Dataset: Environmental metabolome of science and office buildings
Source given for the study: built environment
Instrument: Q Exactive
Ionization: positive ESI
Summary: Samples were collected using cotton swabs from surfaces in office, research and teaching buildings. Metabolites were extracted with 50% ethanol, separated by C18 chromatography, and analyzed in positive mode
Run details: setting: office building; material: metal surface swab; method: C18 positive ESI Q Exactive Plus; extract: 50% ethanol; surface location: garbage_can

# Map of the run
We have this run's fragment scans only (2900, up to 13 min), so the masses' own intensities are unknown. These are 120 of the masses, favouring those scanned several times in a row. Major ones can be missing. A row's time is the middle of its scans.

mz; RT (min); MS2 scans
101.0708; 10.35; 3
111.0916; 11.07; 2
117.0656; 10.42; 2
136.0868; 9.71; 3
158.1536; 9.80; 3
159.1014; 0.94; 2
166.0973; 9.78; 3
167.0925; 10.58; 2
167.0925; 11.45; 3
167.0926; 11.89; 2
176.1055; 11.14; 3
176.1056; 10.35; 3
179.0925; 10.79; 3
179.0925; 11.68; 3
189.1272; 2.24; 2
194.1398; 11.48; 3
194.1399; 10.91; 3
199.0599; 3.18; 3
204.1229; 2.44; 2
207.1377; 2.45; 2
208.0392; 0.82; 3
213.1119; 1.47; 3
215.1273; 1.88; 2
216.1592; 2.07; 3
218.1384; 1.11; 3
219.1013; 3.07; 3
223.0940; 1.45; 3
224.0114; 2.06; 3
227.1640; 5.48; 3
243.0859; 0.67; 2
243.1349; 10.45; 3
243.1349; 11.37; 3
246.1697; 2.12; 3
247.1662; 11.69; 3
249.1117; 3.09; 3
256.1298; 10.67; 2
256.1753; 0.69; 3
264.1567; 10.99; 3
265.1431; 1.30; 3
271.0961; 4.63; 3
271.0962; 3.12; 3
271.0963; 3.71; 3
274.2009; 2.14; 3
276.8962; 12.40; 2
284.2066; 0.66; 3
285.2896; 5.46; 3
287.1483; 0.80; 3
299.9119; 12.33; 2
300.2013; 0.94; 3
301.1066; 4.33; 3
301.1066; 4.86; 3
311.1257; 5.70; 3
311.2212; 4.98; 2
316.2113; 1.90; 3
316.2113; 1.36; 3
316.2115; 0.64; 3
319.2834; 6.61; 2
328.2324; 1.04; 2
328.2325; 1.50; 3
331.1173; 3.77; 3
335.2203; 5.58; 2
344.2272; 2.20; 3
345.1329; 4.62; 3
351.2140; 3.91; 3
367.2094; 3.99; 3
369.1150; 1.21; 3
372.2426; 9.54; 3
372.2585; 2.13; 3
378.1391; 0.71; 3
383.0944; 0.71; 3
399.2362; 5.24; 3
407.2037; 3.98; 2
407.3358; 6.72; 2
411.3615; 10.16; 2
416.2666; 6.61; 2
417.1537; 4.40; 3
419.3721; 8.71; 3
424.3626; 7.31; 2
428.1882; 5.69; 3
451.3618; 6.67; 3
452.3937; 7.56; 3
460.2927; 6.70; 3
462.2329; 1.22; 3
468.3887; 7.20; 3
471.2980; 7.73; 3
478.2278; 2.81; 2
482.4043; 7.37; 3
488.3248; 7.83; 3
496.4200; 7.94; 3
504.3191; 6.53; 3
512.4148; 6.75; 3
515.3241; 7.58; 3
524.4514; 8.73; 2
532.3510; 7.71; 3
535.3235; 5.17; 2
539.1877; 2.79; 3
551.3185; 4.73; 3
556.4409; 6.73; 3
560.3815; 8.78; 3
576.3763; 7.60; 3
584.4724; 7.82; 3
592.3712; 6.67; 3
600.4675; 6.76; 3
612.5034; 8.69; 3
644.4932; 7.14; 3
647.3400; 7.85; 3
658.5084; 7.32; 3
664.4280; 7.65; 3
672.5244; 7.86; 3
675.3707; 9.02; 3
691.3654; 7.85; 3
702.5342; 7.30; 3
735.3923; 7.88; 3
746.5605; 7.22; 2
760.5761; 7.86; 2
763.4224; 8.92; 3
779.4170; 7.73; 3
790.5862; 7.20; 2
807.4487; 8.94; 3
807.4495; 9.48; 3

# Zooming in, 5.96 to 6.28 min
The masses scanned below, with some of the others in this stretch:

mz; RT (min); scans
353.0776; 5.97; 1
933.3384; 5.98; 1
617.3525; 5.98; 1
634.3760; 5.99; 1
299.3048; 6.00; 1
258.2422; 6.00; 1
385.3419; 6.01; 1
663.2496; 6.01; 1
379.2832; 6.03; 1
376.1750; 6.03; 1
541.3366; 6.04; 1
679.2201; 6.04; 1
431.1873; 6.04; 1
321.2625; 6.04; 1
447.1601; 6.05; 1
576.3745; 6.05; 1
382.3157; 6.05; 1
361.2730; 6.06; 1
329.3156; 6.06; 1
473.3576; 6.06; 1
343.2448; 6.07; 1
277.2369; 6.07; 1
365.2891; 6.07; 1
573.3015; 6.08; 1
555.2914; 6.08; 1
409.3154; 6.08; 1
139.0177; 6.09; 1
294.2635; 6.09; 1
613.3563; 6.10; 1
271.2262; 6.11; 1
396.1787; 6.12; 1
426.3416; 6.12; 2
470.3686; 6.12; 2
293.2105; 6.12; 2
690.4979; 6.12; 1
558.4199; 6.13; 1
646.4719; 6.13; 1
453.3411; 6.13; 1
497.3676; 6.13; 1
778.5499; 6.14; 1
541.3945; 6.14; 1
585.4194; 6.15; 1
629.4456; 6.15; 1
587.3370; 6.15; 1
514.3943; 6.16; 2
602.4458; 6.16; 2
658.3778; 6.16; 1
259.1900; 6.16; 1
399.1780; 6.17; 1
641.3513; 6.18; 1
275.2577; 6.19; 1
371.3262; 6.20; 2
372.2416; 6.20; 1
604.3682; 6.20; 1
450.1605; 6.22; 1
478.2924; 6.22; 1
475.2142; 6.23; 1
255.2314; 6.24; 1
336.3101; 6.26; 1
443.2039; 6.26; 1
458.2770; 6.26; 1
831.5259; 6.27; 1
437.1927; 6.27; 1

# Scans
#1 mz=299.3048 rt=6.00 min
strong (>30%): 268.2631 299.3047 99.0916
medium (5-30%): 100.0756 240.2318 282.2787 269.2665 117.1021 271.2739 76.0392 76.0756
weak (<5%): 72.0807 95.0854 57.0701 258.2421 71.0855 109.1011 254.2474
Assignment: Ion C18H39N2O+, likely [M+H]+ of C18H38N2O; structure open. (p = 0.95).
Ranked candidates for C18H38N2O [M+H]+:
- N-[3-(methylamino)propyl]tetradecanamide, CCCCCCCCCCCCCC(=O)NCCCNC: 0.18
- none of these: 0.82
Annotated peaks:
- 299.3047 = C18H39N2O+ (precursor)
- 282.2787 = C18H36NO+
- 271.2739 = C16H35N2O+
- 268.2631 = C17H34NO+
- 240.2318 = C15H30NO+
- 117.1021 = C5H13N2O+
- 100.0756 = C5H10NO+
- 99.0916 = C5H11N2+
- 76.0756 = C3H10NO+
- 72.0807 = C4H10N+

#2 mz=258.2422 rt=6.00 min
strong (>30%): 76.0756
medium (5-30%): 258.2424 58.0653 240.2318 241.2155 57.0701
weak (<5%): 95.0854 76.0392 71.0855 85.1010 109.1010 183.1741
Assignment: Putatively Lauric isopropanolamide (C15H31NO2, [M+H]+): CCCCCCCCCCCC(=O)NCC(C)O Chain isomers are possible.
Annotated peaks:
- 258.2424 = C15H32NO2+ (precursor)
- 241.2155 = C15H29O2+
- 240.2318 = C15H30NO+
- 183.1741 = C12H23O+
- 109.1010 = C8H13+
- 95.0854 = C7H11+
- 85.1010 = C6H13+
- 76.0756 = C3H10NO+
- 71.0855 = C5H11+
- 58.0653 = C3H8N+
- 57.0701 = C4H9+

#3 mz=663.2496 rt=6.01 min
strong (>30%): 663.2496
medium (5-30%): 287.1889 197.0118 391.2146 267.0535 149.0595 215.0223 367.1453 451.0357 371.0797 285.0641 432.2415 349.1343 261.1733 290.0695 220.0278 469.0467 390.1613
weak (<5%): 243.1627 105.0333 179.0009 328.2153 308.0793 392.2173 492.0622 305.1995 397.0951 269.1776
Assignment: Unknown.

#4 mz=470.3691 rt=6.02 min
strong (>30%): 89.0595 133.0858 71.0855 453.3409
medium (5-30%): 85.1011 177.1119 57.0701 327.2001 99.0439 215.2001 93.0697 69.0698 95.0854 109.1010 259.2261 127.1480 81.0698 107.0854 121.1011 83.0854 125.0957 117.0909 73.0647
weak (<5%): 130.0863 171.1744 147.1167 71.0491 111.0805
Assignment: Tentatively CCCCCCCCCOCCOCCOCCOCCOCCOCCOCCO or a related isomer (C23H48O8, [M+NH4]+). (p = 0.52).
Ranked candidates for C23H48O8 [M+NH4]+:
- CCCCCCCCCOCCOCCOCCOCCOCCOCCOCCO: 0.39
- none of these: 0.61
Annotated peaks:
- 453.3409 = C23H49O8+
- 327.2001 = C14H31O8+
- 215.2001 = C13H27O2+
- 177.1119 = C8H17O4+
- 171.1744 = C11H23O+
- 147.1167 = C11H15+
- 133.0858 = C6H13O3+
- 127.1480 = C9H19+
- 125.0957 = C8H13O+
- 121.1011 = C9H13+
- 117.0909 = C6H13O2+
- 111.0805 = C7H11O+
- 109.1010 = C8H13+
- 107.0854 = C8H11+
- 99.0439 = C5H7O2+
- 95.0854 = C7H11+
- 93.0697 = C7H9+
- 89.0595 = C4H9O2+
- 85.1011 = C6H13+
- 83.0854 = C6H11+
- 81.0698 = C6H9+
- 73.0647 = C4H9O+
- 71.0855 = C5H11+
- 71.0491 = C4H7O+
- 69.0698 = C5H9+
- 57.0701 = C4H9+

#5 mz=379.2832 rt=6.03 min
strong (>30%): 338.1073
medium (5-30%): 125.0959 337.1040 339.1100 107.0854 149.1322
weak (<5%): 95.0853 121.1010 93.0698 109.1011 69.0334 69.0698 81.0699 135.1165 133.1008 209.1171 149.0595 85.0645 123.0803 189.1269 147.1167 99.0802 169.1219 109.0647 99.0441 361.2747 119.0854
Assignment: Best ion formula, uncertain: C23H39O4+. Another ion of the same compound would help confirm this. Some main peaks are unassigned, so the spectrum may be mixed.

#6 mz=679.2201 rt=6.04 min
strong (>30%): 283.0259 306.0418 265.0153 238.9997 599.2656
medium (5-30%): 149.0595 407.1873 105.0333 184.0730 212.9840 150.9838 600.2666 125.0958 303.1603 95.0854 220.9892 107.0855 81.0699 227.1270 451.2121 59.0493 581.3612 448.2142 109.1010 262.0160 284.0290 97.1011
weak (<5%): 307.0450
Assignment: Small ions: 125.0958 C8H13O+, 109.1010 C8H13+, 107.0855 C8H11+, 97.1011 C7H13+, 95.0854 C7H11+, 81.0699 C6H9+, 59.0493 C3H7O+.

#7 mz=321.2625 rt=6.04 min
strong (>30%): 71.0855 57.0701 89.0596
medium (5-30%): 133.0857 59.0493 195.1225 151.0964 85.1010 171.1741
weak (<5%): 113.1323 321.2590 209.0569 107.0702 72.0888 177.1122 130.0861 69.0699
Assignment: Ion C17H37O5+, likely [M+H]+ of C17H36O5; structure open. (p = 0.99).
Ranked candidates for C17H36O5 [M+H]+:
- 2-[2-[2-(2-nonoxyethoxy)ethoxy]ethoxy]ethanol, CCCCCCCCCOCCOCCOCCOCCO: 0.34
- 2-[2-[2-[2-(3-methyloctoxy)ethoxy]ethoxy]ethoxy]ethanol, CCCCCC(C)CCOCCOCCOCCOCCO: 0.04
- 2-[2-[2-[2-(2-methyloctoxy)ethoxy]ethoxy]ethoxy]ethanol, CCCCCCC(C)COCCOCCOCCOCCO: 0.03
- 2-[2-[2-[2-(7-methyloctoxy)ethoxy]ethoxy]ethoxy]ethanol, CC(C)CCCCCCOCCOCCOCCOCCO: 0.03
- none of these: 0.56
Annotated peaks:
- 195.1225 = C8H19O5+
- 171.1741 = C11H23O+
- 151.0964 = C6H15O4+
- 85.1010 = C6H13+
- 71.0855 = C5H11+
- 59.0493 = C3H7O+
- 57.0701 = C4H9+

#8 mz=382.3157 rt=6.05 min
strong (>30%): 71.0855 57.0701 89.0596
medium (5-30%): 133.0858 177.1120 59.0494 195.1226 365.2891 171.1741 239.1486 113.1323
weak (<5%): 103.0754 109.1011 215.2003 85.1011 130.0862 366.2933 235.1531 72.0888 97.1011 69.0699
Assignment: Tentatively 3,6,9,12,15-Pentaoxatetracosan-1-ol, CCCCCCCCCOCCOCCOCCOCCOCCO or a related isomer (C19H40O6, [M+NH4]+). (p = 0.51).
Annotated peaks:
- 365.2891 = C19H41O6+
- 239.1486 = C10H23O6+
- 195.1226 = C8H19O5+
- 177.1120 = C8H17O4+
- 171.1741 = C11H23O+
- 133.0858 = C6H13O3+
- 113.1323 = C8H17+
- 89.0596 = C4H9O2+
- 71.0855 = C5H11+
- 59.0494 = C3H7O+
- 57.0701 = C4H9+

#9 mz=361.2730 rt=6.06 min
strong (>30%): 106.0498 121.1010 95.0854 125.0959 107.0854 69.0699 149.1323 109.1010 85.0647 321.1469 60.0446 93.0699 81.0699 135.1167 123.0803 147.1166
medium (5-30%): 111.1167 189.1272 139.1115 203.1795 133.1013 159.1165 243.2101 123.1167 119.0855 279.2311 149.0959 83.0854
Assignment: Composition C23H37O3+; not identified further. (p = 0.99).
Annotated peaks:
- 279.2311 = C18H31O2+
- 243.2101 = C18H27+
- 203.1795 = C15H23+
- 189.1272 = C13H17O+
- 159.1165 = C12H15+
- 149.1323 = C11H17+
- 149.0959 = C10H13O+
- 147.1166 = C11H15+
- 139.1115 = C9H15O+
- 135.1167 = C10H15+
- 133.1013 = C10H13+
- 125.0959 = C8H13O+
- 123.1167 = C9H15+
- 123.0803 = C8H11O+
- 121.1010 = C9H13+
- 119.0855 = C9H11+
- 111.1167 = C8H15+
- 109.1010 = C8H13+
- 107.0854 = C8H11+
- 95.0854 = C7H11+
- 93.0699 = C7H9+
- 85.0647 = C5H9O+
- 83.0854 = C6H11+
- 81.0699 = C6H9+
- 69.0699 = C5H9+

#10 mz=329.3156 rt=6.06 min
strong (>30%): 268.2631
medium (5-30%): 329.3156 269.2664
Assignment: Likely N,N-dimethyl-3-(tetradecanoylamino)propan-1-amine oxide, CCCCCCCCCCCCCC(=O)NCCC[N+](C)(C)[O-] or a close isomer (C19H40N2O2, [M+H]+). (p = 0.72).
Annotated peaks:
- 329.3156 = C19H41N2O2+ (precursor)
- 268.2631 = C17H34NO+

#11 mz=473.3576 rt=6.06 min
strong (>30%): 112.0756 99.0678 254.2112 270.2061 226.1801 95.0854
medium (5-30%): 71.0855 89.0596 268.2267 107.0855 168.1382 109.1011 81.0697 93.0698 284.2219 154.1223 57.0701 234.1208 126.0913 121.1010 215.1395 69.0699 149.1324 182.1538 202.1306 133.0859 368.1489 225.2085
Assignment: Best ion formula, uncertain: C25H49N2O6+. Another ion of the same compound would help confirm this. (p = 0.63).
Annotated peaks:
- 284.2219 = C16H30NO3+
- 270.2061 = C15H28NO3+
- 268.2267 = C16H30NO2+
- 254.2112 = C15H28NO2+
- 226.1801 = C13H24NO2+
- 215.1395 = C10H19N2O3+
- 182.1538 = C11H20NO+
- 168.1382 = C10H18NO+
- 154.1223 = C9H16NO+
- 149.1324 = C11H17+
- 126.0913 = C7H12NO+
- 121.1010 = C9H13+
- 112.0756 = C6H10NO+
- 109.1011 = C8H13+
- 107.0855 = C8H11+
- 95.0854 = C7H11+
- 93.0698 = C7H9+
- 81.0697 = C6H9+
- 71.0855 = C5H11+
- 69.0699 = C5H9+
- 57.0701 = C4H9+

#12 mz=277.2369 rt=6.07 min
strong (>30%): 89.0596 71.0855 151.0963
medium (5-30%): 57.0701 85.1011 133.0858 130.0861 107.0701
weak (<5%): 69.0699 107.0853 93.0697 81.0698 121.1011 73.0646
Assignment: Likely 2-[2-(2-nonoxyethoxy)ethoxy]ethanol, CCCCCCCCCOCCOCCOCCO (C15H32O4, [M+H]+). (p = 0.70).
Ranked candidates for C15H32O4 [M+H]+:
- 2-[2-(2-nonoxyethoxy)ethoxy]ethanol, CCCCCCCCCOCCOCCOCCO: 0.70
- 2-[2-[2-(2-methyloctoxy)ethoxy]ethoxy]ethanol, CCCCCCC(C)COCCOCCOCCO: 0.03
- none of these: 0.27
Annotated peaks:
- 151.0963 = C6H15O4+ (piece *OCCOCCOCCO)
- 107.0701 = C4H11O3+ (piece *OCCOCCO)
- 85.1011 = C6H13+ (piece *CCCCCC)
- 71.0855 = C5H11+ (piece *CCCCC)
- 57.0701 = C4H9+ (piece *CCCC)

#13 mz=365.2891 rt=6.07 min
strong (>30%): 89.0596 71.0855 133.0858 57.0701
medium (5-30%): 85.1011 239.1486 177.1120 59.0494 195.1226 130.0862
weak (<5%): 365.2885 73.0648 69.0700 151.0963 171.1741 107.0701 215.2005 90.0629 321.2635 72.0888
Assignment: Comes out with scan 8, and the two masses fit one molecule, C19H40O6, as [M+NH4]+ there and [M+H]+ here. That would make the ion C19H41O6+.
Annotated peaks:
- 365.2885 = C19H41O6+ (precursor)
- 195.1226 = C8H19O5+
- 177.1120 = C8H17O4+
- 171.1741 = C11H23O+
- 151.0963 = C6H15O4+
- 133.0858 = C6H13O3+
- 107.0701 = C4H11O3+
- 89.0596 = C4H9O2+
- 85.1011 = C6H13+
- 73.0648 = C4H9O+
- 71.0855 = C5H11+
- 69.0700 = C5H9+
- 59.0494 = C3H7O+
- 57.0701 = C4H9+

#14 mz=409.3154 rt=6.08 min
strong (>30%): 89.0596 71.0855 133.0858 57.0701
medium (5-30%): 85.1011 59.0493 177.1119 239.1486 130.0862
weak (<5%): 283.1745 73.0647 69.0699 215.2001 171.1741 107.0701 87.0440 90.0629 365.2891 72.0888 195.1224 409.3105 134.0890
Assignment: Ion C21H45O7+, likely [M+H]+ of C21H44O7; structure open. (p = 0.99).
Annotated peaks:
- 409.3105 = C21H45O7+ (precursor)
- 283.1745 = C12H27O7+
- 239.1486 = C10H23O6+
- 177.1119 = C8H17O4+
- 133.0858 = C6H13O3+
- 89.0596 = C4H9O2+
- 85.1011 = C6H13+
- 73.0647 = C4H9O+
- 71.0855 = C5H11+
- 59.0493 = C3H7O+
- 57.0701 = C4H9+

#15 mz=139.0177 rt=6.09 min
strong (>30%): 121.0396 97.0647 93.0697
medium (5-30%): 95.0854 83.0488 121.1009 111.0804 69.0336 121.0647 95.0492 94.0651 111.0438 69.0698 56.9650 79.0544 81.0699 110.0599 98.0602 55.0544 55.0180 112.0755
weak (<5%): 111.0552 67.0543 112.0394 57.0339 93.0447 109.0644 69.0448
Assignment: Small ions: 55.0544 C4H7+.

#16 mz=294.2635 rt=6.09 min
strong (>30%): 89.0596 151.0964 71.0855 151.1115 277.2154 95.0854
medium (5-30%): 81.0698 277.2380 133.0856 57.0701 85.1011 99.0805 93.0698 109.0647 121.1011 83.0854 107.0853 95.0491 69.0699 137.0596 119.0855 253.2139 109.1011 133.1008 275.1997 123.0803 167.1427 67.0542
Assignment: Comes out with scan 12, and together they fit one molecule, C15H32O4, as [M+H]+ there and [M+NH4]+ here. The ion is then C15H36NO4+.
Ranked candidates for C15H32O4 [M+NH4]+:
- 2-[2-(2-nonoxyethoxy)ethoxy]ethanol, CCCCCCCCCOCCOCCOCCO: 0.44
- 2-[2-[2-(6-methyloctoxy)ethoxy]ethoxy]ethanol, CCC(C)CCCCCOCCOCCOCCO: 0.03
- none of these: 0.53
Annotated peaks:
- 151.1115 = C10H15O+
- 151.0964 = C6H15O4+
- 133.1008 = C10H13+
- 123.0803 = C8H11O+
- 121.1011 = C9H13+
- 119.0855 = C9H11+
- 109.1011 = C8H13+
- 109.0647 = C7H9O+
- 107.0853 = C8H11+
- 99.0805 = C6H11O+
- 95.0854 = C7H11+
- 95.0491 = C6H7O+
- 93.0698 = C7H9+
- 85.1011 = C6H13+
- 83.0854 = C6H11+
- 81.0698 = C6H9+
- 71.0855 = C5H11+
- 69.0699 = C5H9+
- 67.0542 = C5H7+
- 57.0701 = C4H9+

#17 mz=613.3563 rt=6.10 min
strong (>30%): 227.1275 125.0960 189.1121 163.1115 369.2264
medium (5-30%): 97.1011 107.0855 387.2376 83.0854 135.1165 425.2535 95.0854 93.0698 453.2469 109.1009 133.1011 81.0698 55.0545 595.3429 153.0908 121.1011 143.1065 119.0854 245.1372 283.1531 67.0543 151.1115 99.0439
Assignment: Ion C32H53O11+, likely [M+H]+ of C32H52O11; structure open. (p = 0.92).
Annotated peaks:
- 453.2469 = C24H37O8+
- 425.2535 = C23H37O7+
- 387.2376 = C20H35O7+
- 369.2264 = C20H33O6+
- 283.1531 = C15H23O5+
- 245.1372 = C12H21O5+
- 227.1275 = C12H19O4+
- 189.1121 = C9H17O4+
- 163.1115 = C11H15O+
- 153.0908 = C9H13O2+
- 151.1115 = C10H15O+
- 143.1065 = C8H15O2+
- 135.1165 = C10H15+
- 133.1011 = C10H13+
- 125.0960 = C8H13O+
- 121.1011 = C9H13+
- 119.0854 = C9H11+
- 109.1009 = C8H13+
- 107.0855 = C8H11+
- 99.0439 = C5H7O2+
- 97.1011 = C7H13+
- 95.0854 = C7H11+
- 93.0698 = C7H9+
- 83.0854 = C6H11+
- 81.0698 = C6H9+
- 67.0543 = C5H7+
- 55.0545 = C4H7+

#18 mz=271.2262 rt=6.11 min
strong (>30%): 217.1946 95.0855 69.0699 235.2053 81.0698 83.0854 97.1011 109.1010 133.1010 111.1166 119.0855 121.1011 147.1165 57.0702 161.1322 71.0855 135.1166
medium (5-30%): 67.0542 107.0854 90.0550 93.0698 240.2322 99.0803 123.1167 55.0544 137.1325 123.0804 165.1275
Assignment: Composition C16H31O3+; not identified further. (p = 0.99).
Annotated peaks:
- 235.2053 = C16H27O+
- 217.1946 = C16H25+
- 147.1165 = C11H15+
- 137.1325 = C10H17+
- 135.1166 = C10H15+
- 133.1010 = C10H13+
- 123.1167 = C9H15+
- 123.0804 = C8H11O+
- 121.1011 = C9H13+
- 119.0855 = C9H11+
- 111.1166 = C8H15+
- 109.1010 = C8H13+
- 107.0854 = C8H11+
- 99.0803 = C6H11O+
- 97.1011 = C7H13+
- 95.0855 = C7H11+
- 93.0698 = C7H9+
- 83.0854 = C6H11+
- 81.0698 = C6H9+
- 71.0855 = C5H11+
- 69.0699 = C5H9+
- 67.0542 = C5H7+
- 57.0702 = C4H9+
- 55.0544 = C4H7+

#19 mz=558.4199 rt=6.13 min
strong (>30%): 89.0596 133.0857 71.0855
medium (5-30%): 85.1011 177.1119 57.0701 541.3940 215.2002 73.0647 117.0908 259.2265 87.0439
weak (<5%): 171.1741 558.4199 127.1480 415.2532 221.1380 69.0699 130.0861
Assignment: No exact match. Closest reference: Polidocanol, CCCCCCCCCCCCOCCOCCOCCOCCOCCOCCOCCOCCOCCO ([M+NH4]+ 600.4681), shifted by -42.0470 (-C3H6). (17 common, 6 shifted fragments) Likely C27H56O10, observed as [M+NH4]+. Likely change: C3H6 fewer (shorter chain).
Annotated peaks:
- 558.4199 = C27H60NO10+ (precursor)
- 541.3940 = C27H57O10+
- 415.2532 = C18H39O10+
- 259.2265 = C15H31O3+
- 221.1380 = C10H21O5+
- 215.2002 = C13H27O2+
- 177.1119 = C8H17O4+
- 171.1741 = C11H23O+
- 133.0857 = C6H13O3+
- 127.1480 = C9H19+
- 117.0908 = C6H13O2+
- 89.0596 = C4H9O2+
- 87.0439 = C4H7O2+
- 85.1011 = C6H13+
- 73.0647 = C4H9O+
- 71.0855 = C5H11+
- 69.0699 = C5H9+
- 57.0701 = C4H9+

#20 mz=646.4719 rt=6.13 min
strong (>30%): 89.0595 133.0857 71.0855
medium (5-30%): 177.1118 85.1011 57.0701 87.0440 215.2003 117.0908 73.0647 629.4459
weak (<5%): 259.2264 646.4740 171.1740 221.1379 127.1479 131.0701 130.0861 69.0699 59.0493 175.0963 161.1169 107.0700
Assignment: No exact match. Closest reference: Polidocanol, CCCCCCCCCCCCOCCOCCOCCOCCOCCOCCOCCOCCOCCO ([M+NH4]+ 600.4681), shifted by +46.0055 (+CH2O2). 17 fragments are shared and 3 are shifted. Ion C31H68NO12+, neutral C31H64O12. The formula is firmer than the structure.
Annotated peaks:
- 646.4740 = C31H68NO12+ (precursor)
- 629.4459 = C31H65O12+
- 259.2264 = C15H31O3+
- 221.1379 = C10H21O5+
- 215.2003 = C13H27O2+
- 177.1118 = C8H17O4+
- 175.0963 = C8H15O4+
- 161.1169 = C8H17O3+
- 133.0857 = C6H13O3+
- 131.0701 = C6H11O3+
- 127.1479 = C9H19+
- 117.0908 = C6H13O2+
- 107.0700 = C4H11O3+
- 89.0595 = C4H9O2+
- 87.0440 = C4H7O2+
- 85.1011 = C6H13+
- 73.0647 = C4H9O+
- 71.0855 = C5H11+
- 69.0699 = C5H9+
- 57.0701 = C4H9+

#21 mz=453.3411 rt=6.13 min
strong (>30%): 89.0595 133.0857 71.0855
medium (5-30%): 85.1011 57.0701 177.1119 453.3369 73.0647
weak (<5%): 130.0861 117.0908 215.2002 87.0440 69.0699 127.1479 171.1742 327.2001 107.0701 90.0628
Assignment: Comes out with scan 4, and the two masses fit one molecule, C23H48O8, as [M+NH4]+ there and [M+H]+ here. Tentatively CCCCCCCCCOCCOCCOCCOCCOCCOCCOCCO (C23H48O8, [M+H]+). (p = 0.55).
Ranked candidates for C23H48O8 [M+H]+:
- CCCCCCCCCOCCOCCOCCOCCOCCOCCOCCO: 0.55
- CC(C)CCCCCCOCCOCCOCCOCCOCCOCCOCCO (in silico): 0.03
- none of these: 0.42
Annotated peaks:
- 453.3369 = C23H49O8+ (precursor)
- 215.2002 = C13H27O2+
- 177.1119 = C8H17O4+
- 133.0857 = C6H13O3+
- 117.0908 = C6H13O2+
- 89.0595 = C4H9O2+
- 85.1011 = C6H13+
- 73.0647 = C4H9O+
- 71.0855 = C5H11+
- 57.0701 = C4H9+

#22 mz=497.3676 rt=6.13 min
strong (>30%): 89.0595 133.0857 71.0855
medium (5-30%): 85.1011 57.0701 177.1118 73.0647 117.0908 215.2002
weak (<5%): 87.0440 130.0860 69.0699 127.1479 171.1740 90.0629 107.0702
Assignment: Composition C25H53O9+; not identified further. (p = 0.99). Class: Organooxygen compounds.
Annotated peaks:
- 215.2002 = C13H27O2+
- 177.1118 = C8H17O4+
- 133.0857 = C6H13O3+
- 117.0908 = C6H13O2+
- 89.0595 = C4H9O2+
- 87.0440 = C4H7O2+
- 85.1011 = C6H13+
- 73.0647 = C4H9O+
- 71.0855 = C5H11+
- 57.0701 = C4H9+

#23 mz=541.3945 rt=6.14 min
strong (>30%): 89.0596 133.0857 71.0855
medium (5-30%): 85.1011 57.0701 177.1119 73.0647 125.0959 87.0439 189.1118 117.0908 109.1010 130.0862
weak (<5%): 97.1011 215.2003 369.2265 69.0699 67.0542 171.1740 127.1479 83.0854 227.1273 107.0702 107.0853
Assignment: Appears at about the same time as scan 19, and the two masses fit one molecule, C27H56O10, as [M+NH4]+ there and [M+H]+ here. Tentatively CCCCCCCCCOCCOCCOCCOCCOCCOCCOCCOCCOCCO or a related isomer (C27H56O10, [M+H]+). (p = 0.52). Class: Organooxygen compounds.
Ranked candidates for C27H56O10 [M+H]+:
- CCCCCCCCCOCCOCCOCCOCCOCCOCCOCCOCCOCCO: 0.41
- none of these: 0.59
Annotated peaks:
- 215.2003 = C13H27O2+
- 189.1118 = C9H17O4+
- 177.1119 = C8H17O4+
- 133.0857 = C6H13O3+
- 125.0959 = C8H13O+
- 117.0908 = C6H13O2+
- 109.1010 = C8H13+
- 97.1011 = C7H13+
- 89.0596 = C4H9O2+
- 87.0439 = C4H7O2+
- 85.1011 = C6H13+
- 73.0647 = C4H9O+
- 71.0855 = C5H11+
- 57.0701 = C4H9+

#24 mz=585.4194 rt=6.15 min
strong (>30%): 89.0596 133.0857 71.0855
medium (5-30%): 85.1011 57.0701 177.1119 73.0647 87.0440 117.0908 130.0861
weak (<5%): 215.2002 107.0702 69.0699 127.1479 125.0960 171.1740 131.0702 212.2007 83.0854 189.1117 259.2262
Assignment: Composition C29H61O11+; not identified further. (p = 0.99).
Annotated peaks:
- 215.2002 = C13H27O2+
- 177.1119 = C8H17O4+
- 133.0857 = C6H13O3+
- 117.0908 = C6H13O2+
- 89.0596 = C4H9O2+
- 87.0440 = C4H7O2+
- 85.1011 = C6H13+
- 73.0647 = C4H9O+
- 71.0855 = C5H11+
- 57.0701 = C4H9+

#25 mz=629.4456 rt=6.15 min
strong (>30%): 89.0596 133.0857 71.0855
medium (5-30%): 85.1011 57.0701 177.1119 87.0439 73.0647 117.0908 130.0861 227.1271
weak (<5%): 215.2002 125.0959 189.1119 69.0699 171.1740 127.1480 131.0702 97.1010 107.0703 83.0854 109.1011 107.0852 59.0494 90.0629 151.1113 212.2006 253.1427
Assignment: Appears at about the same time as scan 20, and the two masses fit one molecule, C31H64O12, as [M+NH4]+ there and [M+H]+ here. Tentatively CCCCCCCCCOCCOCCOCCOCCOCCOCCOCCOCCOCCOCCOCCO or a related isomer (C31H64O12, [M+H]+). (p = 0.52).
Ranked candidates for C31H64O12 [M+H]+:
- CCCCCCCCCOCCOCCOCCOCCOCCOCCOCCOCCOCCOCCOCCO: 0.38
- none of these: 0.62
Annotated peaks:
- 227.1271 = C12H19O4+
- 215.2002 = C13H27O2+
- 177.1119 = C8H17O4+
- 133.0857 = C6H13O3+
- 125.0959 = C8H13O+
- 117.0908 = C6H13O2+
- 89.0596 = C4H9O2+
- 87.0439 = C4H7O2+
- 85.1011 = C6H13+
- 73.0647 = C4H9O+
- 71.0855 = C5H11+
- 57.0701 = C4H9+

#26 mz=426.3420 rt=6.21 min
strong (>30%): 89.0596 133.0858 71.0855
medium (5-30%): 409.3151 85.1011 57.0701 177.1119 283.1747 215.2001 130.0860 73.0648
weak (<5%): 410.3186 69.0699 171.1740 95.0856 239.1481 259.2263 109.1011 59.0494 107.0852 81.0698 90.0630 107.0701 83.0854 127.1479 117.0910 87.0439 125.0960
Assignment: Elutes with scan 14, and together they fit one molecule, C21H44O7, as [M+H]+ there and [M+NH4]+ here. Tentatively CCCCCCCCCOCCOCCOCCOCCOCCOCCO or a related isomer (C21H44O7, [M+NH4]+). (p = 0.51).
Ranked candidates for C21H44O7 [M+NH4]+:
- CCCCCCCCCOCCOCCOCCOCCOCCOCCO: 0.37
- CC(C)CCCCCCOCCOCCOCCOCCOCCOCCO (in silico): 0.04
- none of these: 0.59
Annotated peaks:
- 409.3151 = C21H45O7+
- 283.1747 = C12H27O7+
- 215.2001 = C13H27O2+
- 177.1119 = C8H17O4+
- 133.0858 = C6H13O3+
- 89.0596 = C4H9O2+
- 85.1011 = C6H13+
- 73.0648 = C4H9O+
- 71.0855 = C5H11+
- 69.0699 = C5H9+
- 57.0701 = C4H9+

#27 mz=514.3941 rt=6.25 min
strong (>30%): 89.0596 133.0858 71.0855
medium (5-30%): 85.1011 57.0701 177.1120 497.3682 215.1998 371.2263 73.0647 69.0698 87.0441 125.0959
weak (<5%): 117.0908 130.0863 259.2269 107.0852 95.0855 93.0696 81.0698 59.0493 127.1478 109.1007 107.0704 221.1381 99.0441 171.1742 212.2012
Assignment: Ion C25H56NO9+, likely [M+NH4]+ of C25H52O9; structure open. (p = 0.93).
Ranked candidates for C25H52O9 [M+NH4]+:
- CCCCCCCCCOCCOCCOCCOCCOCCOCCOCCOCCO: 0.46
- CC(C)CCCCCCOCCOCCOCCOCCOCCOCCOCCOCCO (in silico): 0.03
- none of these: 0.51
Annotated peaks:
- 497.3682 = C25H53O9+
- 371.2263 = C16H35O9+
- 259.2269 = C15H31O3+
- 215.1998 = C13H27O2+
- 177.1120 = C8H17O4+
- 133.0858 = C6H13O3+
- 127.1478 = C9H19+
- 125.0959 = C8H13O+
- 117.0908 = C6H13O2+
- 107.0852 = C8H11+
- 95.0855 = C7H11+
- 93.0696 = C7H9+
- 89.0596 = C4H9O2+
- 87.0441 = C4H7O2+
- 85.1011 = C6H13+
- 81.0698 = C6H9+
- 73.0647 = C4H9O+
- 71.0855 = C5H11+
- 69.0698 = C5H9+
- 59.0493 = C3H7O+
- 57.0701 = C4H9+

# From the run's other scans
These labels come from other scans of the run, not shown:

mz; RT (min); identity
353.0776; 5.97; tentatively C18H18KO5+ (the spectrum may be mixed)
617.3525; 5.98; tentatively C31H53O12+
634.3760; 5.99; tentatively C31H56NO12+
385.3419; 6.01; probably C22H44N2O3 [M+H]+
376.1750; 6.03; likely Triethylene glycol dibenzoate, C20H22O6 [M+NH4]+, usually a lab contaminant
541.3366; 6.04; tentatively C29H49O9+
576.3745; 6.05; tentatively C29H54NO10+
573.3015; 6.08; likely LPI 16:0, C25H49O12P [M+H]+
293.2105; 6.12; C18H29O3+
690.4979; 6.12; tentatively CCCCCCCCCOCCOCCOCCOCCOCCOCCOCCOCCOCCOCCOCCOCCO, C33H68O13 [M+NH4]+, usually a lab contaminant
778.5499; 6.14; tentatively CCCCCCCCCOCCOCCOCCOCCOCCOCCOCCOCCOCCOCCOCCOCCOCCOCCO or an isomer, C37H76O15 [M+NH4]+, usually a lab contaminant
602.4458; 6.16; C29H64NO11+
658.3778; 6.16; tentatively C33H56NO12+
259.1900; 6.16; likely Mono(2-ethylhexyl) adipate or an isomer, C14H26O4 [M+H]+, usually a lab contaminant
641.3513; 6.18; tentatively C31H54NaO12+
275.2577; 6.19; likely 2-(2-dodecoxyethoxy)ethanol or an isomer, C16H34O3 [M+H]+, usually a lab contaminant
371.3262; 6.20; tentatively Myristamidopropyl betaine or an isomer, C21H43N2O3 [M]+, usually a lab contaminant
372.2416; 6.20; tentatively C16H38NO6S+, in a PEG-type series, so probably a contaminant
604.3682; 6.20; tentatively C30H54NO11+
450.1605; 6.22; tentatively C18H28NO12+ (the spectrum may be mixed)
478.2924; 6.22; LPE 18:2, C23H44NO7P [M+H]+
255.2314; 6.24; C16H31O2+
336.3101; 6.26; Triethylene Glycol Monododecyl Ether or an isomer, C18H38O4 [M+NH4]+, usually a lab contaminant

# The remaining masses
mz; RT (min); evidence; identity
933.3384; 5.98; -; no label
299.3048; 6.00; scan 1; probably C18H38N2O [M+H]+
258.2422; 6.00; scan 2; putatively Lauric isopropanolamide or an isomer, C15H31NO2 [M+H]+
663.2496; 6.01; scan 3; no label
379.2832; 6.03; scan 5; tentatively C23H39O4+ (the spectrum may be mixed)
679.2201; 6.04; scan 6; no label
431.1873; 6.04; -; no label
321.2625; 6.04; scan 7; probably C17H36O5 [M+H]+, in a PEG-type series, so probably a contaminant
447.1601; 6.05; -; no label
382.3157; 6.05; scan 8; tentatively 3,6,9,12,15-Pentaoxatetracosan-1-ol or an isomer, C19H40O6 [M+NH4]+, usually a lab contaminant
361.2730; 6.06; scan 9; C23H37O3+
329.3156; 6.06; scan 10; likely N,N-dimethyl-3-(tetradecanoylamino)propan-1-amine oxide or an isomer, C19H40N2O2 [M+H]+, usually a lab contaminant
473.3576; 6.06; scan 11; tentatively C25H49N2O6+
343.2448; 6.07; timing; probably [M+Na]+ of the molecule that gives 321.2625 (C17H36O5), in a PEG-type series, so probably a contaminant
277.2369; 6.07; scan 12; likely 2-[2-(2-nonoxyethoxy)ethoxy]ethanol, C15H32O4 [M+H]+, usually a lab contaminant
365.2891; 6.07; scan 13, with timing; probably [M+H]+ of the molecule that gives 382.3157 (tentatively 3,6,9,12,15-Pentaoxatetracosan-1-ol or an isomer), usually a lab contaminant
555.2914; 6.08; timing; probably [M+H-H2O]+ of the molecule that gives 573.3015 (likely LPI 16:0)
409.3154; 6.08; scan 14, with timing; probably [M+H]+ of the molecule that gives 426.3416 (tentatively CCCCCCCCCOCCOCCOCCOCCOCCOCCO or an isomer), usually a lab contaminant
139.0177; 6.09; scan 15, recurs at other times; no label (perhaps background, or a peak's tail)
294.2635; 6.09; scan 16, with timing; probably [M+NH4]+ of the molecule that gives 277.2369 (likely 2-[2-(2-nonoxyethoxy)ethoxy]ethanol), usually a lab contaminant
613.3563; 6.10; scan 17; probably C32H52O11 [M+H]+
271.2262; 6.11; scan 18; C16H31O3+
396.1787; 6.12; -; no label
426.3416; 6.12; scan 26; tentatively CCCCCCCCCOCCOCCOCCOCCOCCOCCO or an isomer, C21H44O7 [M+NH4]+, usually a lab contaminant
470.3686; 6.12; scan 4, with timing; probably [M+NH4]+ of the molecule that gives 453.3411 (tentatively CCCCCCCCCOCCOCCOCCOCCOCCOCCOCCO), usually a lab contaminant
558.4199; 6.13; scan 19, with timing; probably [M+NH4]+ of the molecule that gives 541.3945 (tentatively CCCCCCCCCOCCOCCOCCOCCOCCOCCOCCOCCOCCO or an isomer), usually a lab contaminant
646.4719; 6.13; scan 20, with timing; probably [M+NH4]+ of the molecule that gives 629.4456 (tentatively CCCCCCCCCOCCOCCOCCOCCOCCOCCOCCOCCOCCOCCOCCO or an isomer), usually a lab contaminant
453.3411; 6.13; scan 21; tentatively CCCCCCCCCOCCOCCOCCOCCOCCOCCOCCO, C23H48O8 [M+H]+, usually a lab contaminant
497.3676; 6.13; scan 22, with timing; probably [M+H]+ of the molecule that gives 514.3943 (C25H52O9)
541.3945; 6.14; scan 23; tentatively CCCCCCCCCOCCOCCOCCOCCOCCOCCOCCOCCOCCO or an isomer, C27H56O10 [M+H]+, usually a lab contaminant
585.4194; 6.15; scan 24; C29H61O11+, in a PEG-type series, so probably a contaminant
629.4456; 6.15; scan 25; tentatively CCCCCCCCCOCCOCCOCCOCCOCCOCCOCCOCCOCCOCCOCCO or an isomer, C31H64O12 [M+H]+, usually a lab contaminant
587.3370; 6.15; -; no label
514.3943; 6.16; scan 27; probably C25H52O9 [M+NH4]+
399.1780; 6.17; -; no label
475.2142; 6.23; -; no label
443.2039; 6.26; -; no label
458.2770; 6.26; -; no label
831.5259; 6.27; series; likely a PEG-type polymer or detergent, in a series with steps of C2H4O
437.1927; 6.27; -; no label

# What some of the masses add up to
- At 6.04 min, 2 masses probably come from one molecule, C17H36O5, in a PEG-type series, so probably a contaminant: 321.2625 [M+H]+ and 343.2448 [M+Na]+.
- At 6.05 min, 2 masses probably come from one molecule, tentatively 3,6,9,12,15-Pentaoxatetracosan-1-ol or an isomer (C19H40O6), usually a lab contaminant: 382.3157 [M+NH4]+ and 365.2891 [M+H]+.
- At 6.07 min, 2 masses probably come from one molecule, likely 2-[2-(2-nonoxyethoxy)ethoxy]ethanol (C15H32O4), usually a lab contaminant: 277.2369 [M+H]+ and 294.2635 [M+NH4]+.
- At 6.08 min, 2 masses probably come from one molecule, likely LPI 16:0 (C25H49O12P): 573.3015 [M+H]+ and 555.2914 [M+H-H2O]+.
- At 6.12 min, 2 masses probably come from one molecule, tentatively CCCCCCCCCOCCOCCOCCOCCOCCOCCO or an isomer (C21H44O7), usually a lab contaminant: 426.3416 [M+NH4]+ and 409.3154 [M+H]+.
- At 6.13 min, 2 masses probably come from one molecule, tentatively CCCCCCCCCOCCOCCOCCOCCOCCOCCOCCO (C23H48O8), usually a lab contaminant: 453.3411 [M+H]+ and 470.3686 [M+NH4]+.
- At 6.14 min, 2 masses probably come from one molecule, tentatively CCCCCCCCCOCCOCCOCCOCCOCCOCCOCCOCCOCCO or an isomer (C27H56O10), usually a lab contaminant: 541.3945 [M+H]+ and 558.4199 [M+NH4]+.
- At 6.15 min, 2 masses probably come from one molecule, tentatively CCCCCCCCCOCCOCCOCCOCCOCCOCCOCCOCCOCCOCCOCCO or an isomer (C31H64O12), usually a lab contaminant: 629.4456 [M+H]+ and 646.4719 [M+NH4]+.
- At 6.16 min, 2 masses probably come from one molecule, C25H52O9: 514.3943 [M+NH4]+ and 497.3676 [M+H]+.